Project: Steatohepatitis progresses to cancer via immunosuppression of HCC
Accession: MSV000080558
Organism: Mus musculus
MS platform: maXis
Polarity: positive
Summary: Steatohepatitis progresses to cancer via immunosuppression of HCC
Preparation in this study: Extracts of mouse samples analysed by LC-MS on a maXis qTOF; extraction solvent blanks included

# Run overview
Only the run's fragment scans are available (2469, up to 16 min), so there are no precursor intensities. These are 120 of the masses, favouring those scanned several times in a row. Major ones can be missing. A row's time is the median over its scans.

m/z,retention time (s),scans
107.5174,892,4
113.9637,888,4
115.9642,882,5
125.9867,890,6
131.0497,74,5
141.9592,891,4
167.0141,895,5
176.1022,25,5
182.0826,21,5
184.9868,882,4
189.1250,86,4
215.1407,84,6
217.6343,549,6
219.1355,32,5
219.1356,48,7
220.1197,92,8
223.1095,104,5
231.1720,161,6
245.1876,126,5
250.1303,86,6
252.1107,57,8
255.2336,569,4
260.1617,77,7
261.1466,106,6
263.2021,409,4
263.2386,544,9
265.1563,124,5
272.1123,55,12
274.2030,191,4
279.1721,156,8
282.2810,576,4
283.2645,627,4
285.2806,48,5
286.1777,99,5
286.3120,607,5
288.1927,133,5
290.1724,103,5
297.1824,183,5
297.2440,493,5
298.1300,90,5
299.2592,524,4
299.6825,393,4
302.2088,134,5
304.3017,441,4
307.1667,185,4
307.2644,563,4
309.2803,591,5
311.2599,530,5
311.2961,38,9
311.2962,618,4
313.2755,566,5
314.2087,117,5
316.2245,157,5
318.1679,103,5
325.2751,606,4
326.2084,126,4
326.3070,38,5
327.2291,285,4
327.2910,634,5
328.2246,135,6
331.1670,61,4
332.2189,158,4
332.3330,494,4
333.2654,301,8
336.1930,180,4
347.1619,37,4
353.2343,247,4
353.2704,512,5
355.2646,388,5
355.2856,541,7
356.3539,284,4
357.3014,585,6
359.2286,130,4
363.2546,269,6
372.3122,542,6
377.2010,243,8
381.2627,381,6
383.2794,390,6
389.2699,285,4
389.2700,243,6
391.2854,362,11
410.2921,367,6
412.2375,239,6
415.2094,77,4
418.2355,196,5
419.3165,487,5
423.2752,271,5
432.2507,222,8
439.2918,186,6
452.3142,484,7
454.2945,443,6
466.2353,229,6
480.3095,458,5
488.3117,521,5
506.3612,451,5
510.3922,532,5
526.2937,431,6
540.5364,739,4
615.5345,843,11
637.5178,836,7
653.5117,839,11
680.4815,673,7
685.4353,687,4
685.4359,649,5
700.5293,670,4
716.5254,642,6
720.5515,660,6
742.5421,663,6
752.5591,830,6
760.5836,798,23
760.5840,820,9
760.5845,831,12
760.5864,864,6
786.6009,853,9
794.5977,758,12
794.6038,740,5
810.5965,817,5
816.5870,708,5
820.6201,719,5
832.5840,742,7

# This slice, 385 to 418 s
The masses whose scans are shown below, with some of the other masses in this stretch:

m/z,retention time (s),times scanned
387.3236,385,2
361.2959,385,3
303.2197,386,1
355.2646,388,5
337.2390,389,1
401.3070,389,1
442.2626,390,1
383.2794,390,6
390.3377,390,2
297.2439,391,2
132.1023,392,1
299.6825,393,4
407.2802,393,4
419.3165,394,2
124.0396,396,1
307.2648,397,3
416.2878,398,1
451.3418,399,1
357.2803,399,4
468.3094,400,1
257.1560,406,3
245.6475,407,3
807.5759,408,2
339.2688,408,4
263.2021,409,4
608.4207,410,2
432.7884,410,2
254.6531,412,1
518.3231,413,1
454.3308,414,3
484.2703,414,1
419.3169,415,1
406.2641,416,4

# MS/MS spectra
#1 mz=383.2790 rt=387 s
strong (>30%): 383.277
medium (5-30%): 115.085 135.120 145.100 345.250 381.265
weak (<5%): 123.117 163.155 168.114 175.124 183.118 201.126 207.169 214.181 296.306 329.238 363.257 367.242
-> Tentative composition C22H39O5+. This scan alone may not settle the call.

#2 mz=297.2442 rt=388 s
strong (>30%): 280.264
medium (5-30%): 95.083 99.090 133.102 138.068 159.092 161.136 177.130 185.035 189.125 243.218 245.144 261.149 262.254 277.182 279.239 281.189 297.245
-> Composition C18H33O3+; not identified further. This scan alone may not settle the call. Much of the strong signal is not assigned to this ion.

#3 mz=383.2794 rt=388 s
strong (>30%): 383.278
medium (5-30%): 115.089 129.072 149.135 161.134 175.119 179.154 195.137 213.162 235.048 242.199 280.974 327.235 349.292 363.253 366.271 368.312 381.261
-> Tentative composition C22H39O5+. This scan alone may not settle the call.

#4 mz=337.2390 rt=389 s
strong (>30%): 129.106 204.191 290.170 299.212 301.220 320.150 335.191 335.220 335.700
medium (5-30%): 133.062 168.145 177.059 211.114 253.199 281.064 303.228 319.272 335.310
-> Neutral losses: 2 H2O to 301.220.

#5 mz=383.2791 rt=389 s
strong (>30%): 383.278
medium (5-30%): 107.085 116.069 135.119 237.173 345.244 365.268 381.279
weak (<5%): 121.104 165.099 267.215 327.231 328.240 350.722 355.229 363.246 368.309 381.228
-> Neutral losses: H2O to 365.268. Tentative composition C22H39O5+. This scan alone may not settle the call.

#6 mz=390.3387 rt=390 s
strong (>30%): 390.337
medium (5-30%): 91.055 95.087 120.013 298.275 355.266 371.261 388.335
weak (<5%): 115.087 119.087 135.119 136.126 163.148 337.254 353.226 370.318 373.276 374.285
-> By mass alone: 119.087 C9H11+, 115.087 C5H11N2O+, 95.087 C7H11+, 91.055 C7H7+. Commonly read as 91.055 (benzyl or tropylium), though other structures fit.

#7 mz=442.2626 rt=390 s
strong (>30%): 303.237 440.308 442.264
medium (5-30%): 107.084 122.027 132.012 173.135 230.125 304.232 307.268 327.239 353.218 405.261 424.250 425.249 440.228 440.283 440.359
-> Neutral losses: H2O to 424.250. Tentative composition C23H40NO5S+. Estimated probability 0.53.
Chance of each structure for C23H39NO5S [M+H]+: Leukotriene E3, CCCCCCCCC=CC=CC=CC(SCC(N)C(=O)O)C(O)CCCC(=O)O: 0.14 | other: 0.86

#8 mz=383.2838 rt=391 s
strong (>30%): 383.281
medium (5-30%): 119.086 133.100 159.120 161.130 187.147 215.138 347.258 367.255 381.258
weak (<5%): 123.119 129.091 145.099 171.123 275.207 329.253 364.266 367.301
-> Neutral losses: 3 H2O to 329.253. Tentative composition C22H39O5+. This scan alone may not settle the call.

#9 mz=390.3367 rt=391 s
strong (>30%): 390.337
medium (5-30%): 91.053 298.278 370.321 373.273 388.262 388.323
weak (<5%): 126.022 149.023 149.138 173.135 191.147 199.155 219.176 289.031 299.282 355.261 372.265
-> Tentative composition C25H44NO2+.

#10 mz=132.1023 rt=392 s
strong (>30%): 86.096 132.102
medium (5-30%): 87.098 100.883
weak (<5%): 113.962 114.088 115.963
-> Neutral losses: CH2O2 to 86.096. [M+H]+ of C6H13NO2; a weak lead is Leucine, CC(C)CC(N)C(=O)O or something close to it. Estimated probability 0.61. Likely class: Carboxylic acids and derivatives.

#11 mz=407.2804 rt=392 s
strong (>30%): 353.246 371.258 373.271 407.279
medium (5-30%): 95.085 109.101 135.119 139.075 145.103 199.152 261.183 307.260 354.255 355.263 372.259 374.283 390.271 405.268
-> Neutral losses: 2 H2O to 371.258, 3 H2O to 353.246. C24H39O5+; most likely C24H38O5 as [M+H]+. No structure assigned. Estimated probability 0.86. Likely class: Steroids and steroid derivatives.
Chance of each structure for C24H38O5 [M+H]+: 3-Dehydrocholic acid, CC(CCC(=O)O)C1CCC2C3C(O)CC4CC(=O)CCC4(C)C3CC(O)C12C: 0.17 | CC(CCC(=O)O)C1CCC2C3C(=O)CC4CC(O)CCC4(C)C3C(O)CC12C: 0.09 | 3alpha,9alpha-Dihydroxy-11-oxo-5beta-cholan-24-oic Acid, CC(CCC(=O)O)C1CCC2C3CCC4CC(O)CCC4(C)C3(O)C(=O)CC12C: 0.08 | 3alpha,12beta-Dihydroxy-11-oxo-5beta-cholan-24-oic Acid, CC(CCC(=O)O)C1CCC2C3CCC4CC(O)CCC4(C)C3C(=O)C(O)C12C: 0.06 | CC(CCC(=O)O)C1CCC2C3C(=O)C(O)C4CC(O)CCC4(C)C3CCC12C: 0.05 | other: 0.55

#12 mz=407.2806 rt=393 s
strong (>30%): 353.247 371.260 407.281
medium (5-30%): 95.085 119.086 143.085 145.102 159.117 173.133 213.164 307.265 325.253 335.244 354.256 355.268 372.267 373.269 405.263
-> Neutral losses: 2 H2O to 371.260, 3 H2O to 353.247. C24H39O5+; most likely C24H38O5 as [M+H]+. No structure assigned. Estimated probability 0.82. Likely class: Steroids and steroid derivatives.
Chance of each structure for C24H38O5 [M+H]+: CC(CCC(=O)O)C1CCC2C3C(=O)C(O)C4CC(O)CCC4(C)C3CCC12C: 0.06 | 3-Dehydrocholic acid, CC(CCC(=O)O)C1CCC2C3C(O)CC4CC(=O)CCC4(C)C3CC(O)C12C: 0.06 | 3alpha,12beta-Dihydroxy-11-oxo-5beta-cholan-24-oic Acid, CC(CCC(=O)O)C1CCC2C3CCC4CC(O)CCC4(C)C3C(=O)C(O)C12C: 0.05 | 3alpha,9alpha-Dihydroxy-11-oxo-5beta-cholan-24-oic Acid, CC(CCC(=O)O)C1CCC2C3CCC4CC(O)CCC4(C)C3(O)C(=O)CC12C: 0.04 | CC(CCC(=O)O)C1CCC2C3C(O)CC4CC(O)CCC4(C)C3C(=O)CC12C: 0.04 | other: 0.75

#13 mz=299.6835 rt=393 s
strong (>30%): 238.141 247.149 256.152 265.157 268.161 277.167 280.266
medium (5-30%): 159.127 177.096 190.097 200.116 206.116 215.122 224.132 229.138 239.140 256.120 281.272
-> No annotation.

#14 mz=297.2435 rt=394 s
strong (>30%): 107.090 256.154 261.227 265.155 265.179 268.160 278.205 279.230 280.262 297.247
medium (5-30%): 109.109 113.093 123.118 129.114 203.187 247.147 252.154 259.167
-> Tentative composition C18H33O3+. Much of the strong signal is not assigned to this ion.

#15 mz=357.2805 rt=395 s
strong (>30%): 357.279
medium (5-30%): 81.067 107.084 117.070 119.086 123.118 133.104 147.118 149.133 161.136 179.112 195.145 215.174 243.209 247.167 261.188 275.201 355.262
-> Tentative composition C24H37O2+.

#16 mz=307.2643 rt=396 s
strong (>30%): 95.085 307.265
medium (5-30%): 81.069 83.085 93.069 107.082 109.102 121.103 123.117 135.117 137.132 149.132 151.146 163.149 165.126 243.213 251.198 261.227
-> C20H35O2+; most likely C20H34O2 as [M+H]+. No structure assigned. Estimated probability 0.91. Likely class: Fatty Acyls.

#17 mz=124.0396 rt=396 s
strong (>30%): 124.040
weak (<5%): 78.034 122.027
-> Neutral losses: CH2O2 to 78.034. [M+H]+ of C6H5NO2, probably Picolinic acid, O=C(O)c1ccccn1. This scan alone may not settle the call. Estimated probability 0.80.
Chance of each structure for C6H5NO2 [M+H]+: Picolinic acid, O=C(O)c1ccccn1: 0.80 | other: 0.20

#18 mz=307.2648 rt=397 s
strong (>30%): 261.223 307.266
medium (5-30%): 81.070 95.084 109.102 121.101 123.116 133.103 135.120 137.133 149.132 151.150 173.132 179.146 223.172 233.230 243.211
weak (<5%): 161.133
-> Neutral losses: C2H6O to 261.223. Probably FA 18:3 ethyl ester, C20H34O2, as [M+H]+. Estimated probability 0.80.

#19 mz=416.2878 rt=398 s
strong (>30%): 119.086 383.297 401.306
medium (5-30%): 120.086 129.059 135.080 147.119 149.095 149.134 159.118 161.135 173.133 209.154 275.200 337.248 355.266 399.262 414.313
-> By mass alone: 173.133 C13H17+, 149.134 C11H17+, 119.086 C9H11+.

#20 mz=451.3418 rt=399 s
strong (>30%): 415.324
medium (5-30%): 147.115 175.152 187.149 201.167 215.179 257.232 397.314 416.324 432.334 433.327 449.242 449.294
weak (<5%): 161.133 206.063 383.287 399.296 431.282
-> Neutral losses: 2 H2O to 415.324. C27H47O5+; most likely C27H46O5 as [M+H]+. No structure assigned. Estimated probability 0.80.

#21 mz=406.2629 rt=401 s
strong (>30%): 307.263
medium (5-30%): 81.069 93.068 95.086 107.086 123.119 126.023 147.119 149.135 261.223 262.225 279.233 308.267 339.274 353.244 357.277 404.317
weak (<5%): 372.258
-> C20H40NO5S+; most likely C20H36O5S as [M+NH4]+. No structure assigned. Estimated probability 0.79. Likely class: Fatty Acyls. Another ion of the same compound would help confirm this.

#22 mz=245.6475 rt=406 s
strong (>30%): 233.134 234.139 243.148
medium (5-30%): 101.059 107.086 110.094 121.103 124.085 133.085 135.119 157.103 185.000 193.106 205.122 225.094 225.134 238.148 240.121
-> No confident match or formula.

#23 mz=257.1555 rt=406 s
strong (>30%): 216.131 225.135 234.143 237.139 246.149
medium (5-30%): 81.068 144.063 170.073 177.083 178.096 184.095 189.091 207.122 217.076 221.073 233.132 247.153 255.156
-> Unassigned.

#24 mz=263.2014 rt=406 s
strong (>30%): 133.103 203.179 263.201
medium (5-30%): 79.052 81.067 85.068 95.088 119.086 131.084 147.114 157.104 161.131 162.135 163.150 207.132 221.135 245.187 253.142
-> Neutral losses: C2H4O2 to 203.179. Tentative composition C17H27O2+.

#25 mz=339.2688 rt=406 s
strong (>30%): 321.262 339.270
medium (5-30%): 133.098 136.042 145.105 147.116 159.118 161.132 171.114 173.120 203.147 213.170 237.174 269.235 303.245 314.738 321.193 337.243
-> Tentative composition C24H35O+. This scan alone may not settle the call.

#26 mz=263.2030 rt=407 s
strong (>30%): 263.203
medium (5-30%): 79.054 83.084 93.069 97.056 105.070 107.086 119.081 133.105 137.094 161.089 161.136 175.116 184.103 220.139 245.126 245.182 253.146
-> Composition C17H27O2+; not identified further. This scan alone may not settle the call.

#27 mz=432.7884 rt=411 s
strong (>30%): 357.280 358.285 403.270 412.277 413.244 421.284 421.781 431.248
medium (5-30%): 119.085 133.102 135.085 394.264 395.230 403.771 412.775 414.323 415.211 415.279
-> By mass alone: 133.102 C10H13+.

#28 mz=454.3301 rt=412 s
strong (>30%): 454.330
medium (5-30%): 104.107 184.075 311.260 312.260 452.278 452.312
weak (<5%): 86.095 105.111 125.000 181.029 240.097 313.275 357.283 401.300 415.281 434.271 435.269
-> Probably LPC O-14:0, C22H48NO6P, as [M+H]+. Estimated probability 0.74.

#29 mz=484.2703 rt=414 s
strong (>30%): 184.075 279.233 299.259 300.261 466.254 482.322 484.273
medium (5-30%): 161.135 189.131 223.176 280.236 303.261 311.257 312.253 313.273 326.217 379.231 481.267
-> Tentatively the lipid LPS 15:0 (C21H42NO9P, [M+H]+). This scan alone may not settle the call. Estimated probability 0.61.

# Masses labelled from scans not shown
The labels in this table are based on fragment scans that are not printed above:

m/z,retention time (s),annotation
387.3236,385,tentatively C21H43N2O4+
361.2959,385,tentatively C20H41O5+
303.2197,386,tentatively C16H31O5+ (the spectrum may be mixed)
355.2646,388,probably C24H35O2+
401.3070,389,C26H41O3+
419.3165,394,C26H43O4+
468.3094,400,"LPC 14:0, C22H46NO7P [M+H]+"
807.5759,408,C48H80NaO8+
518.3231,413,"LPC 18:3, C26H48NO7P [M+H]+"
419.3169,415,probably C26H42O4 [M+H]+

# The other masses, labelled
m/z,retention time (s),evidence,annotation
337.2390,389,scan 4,unknown
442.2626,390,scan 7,tentatively C23H40NO5S+
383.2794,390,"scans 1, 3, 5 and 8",tentatively C22H39O5+
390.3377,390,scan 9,tentatively C25H44NO2+
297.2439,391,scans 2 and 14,probably C18H33O3+ (the spectrum may be mixed)
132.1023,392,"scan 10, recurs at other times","tentatively Leucine or an isomer, C6H13NO2 [M+H]+ (perhaps background, or a peak's tail)"
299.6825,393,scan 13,unknown
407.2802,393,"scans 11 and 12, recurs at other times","probably C24H38O5 [M+H]+ (perhaps background, or a peak's tail)"
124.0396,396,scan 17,"likely Picolinic acid, C6H5NO2 [M+H]+"
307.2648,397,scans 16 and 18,"likely FA 18:3 ethyl ester, C20H34O2 [M+H]+"
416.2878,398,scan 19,unknown
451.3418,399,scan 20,probably C27H46O5 [M+H]+
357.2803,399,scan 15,tentatively C24H37O2+
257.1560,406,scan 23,unknown
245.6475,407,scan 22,unknown
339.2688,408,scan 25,tentatively C24H35O+
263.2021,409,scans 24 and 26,tentatively C17H27O2+
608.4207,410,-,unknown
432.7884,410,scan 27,unknown
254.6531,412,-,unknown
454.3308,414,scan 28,"likely LPC O-14:0, C22H48NO6P [M+H]+"
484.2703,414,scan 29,"tentatively LPS 15:0, C21H42NO9P [M+H]+"
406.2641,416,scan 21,probably C20H36O5S [M+NH4]+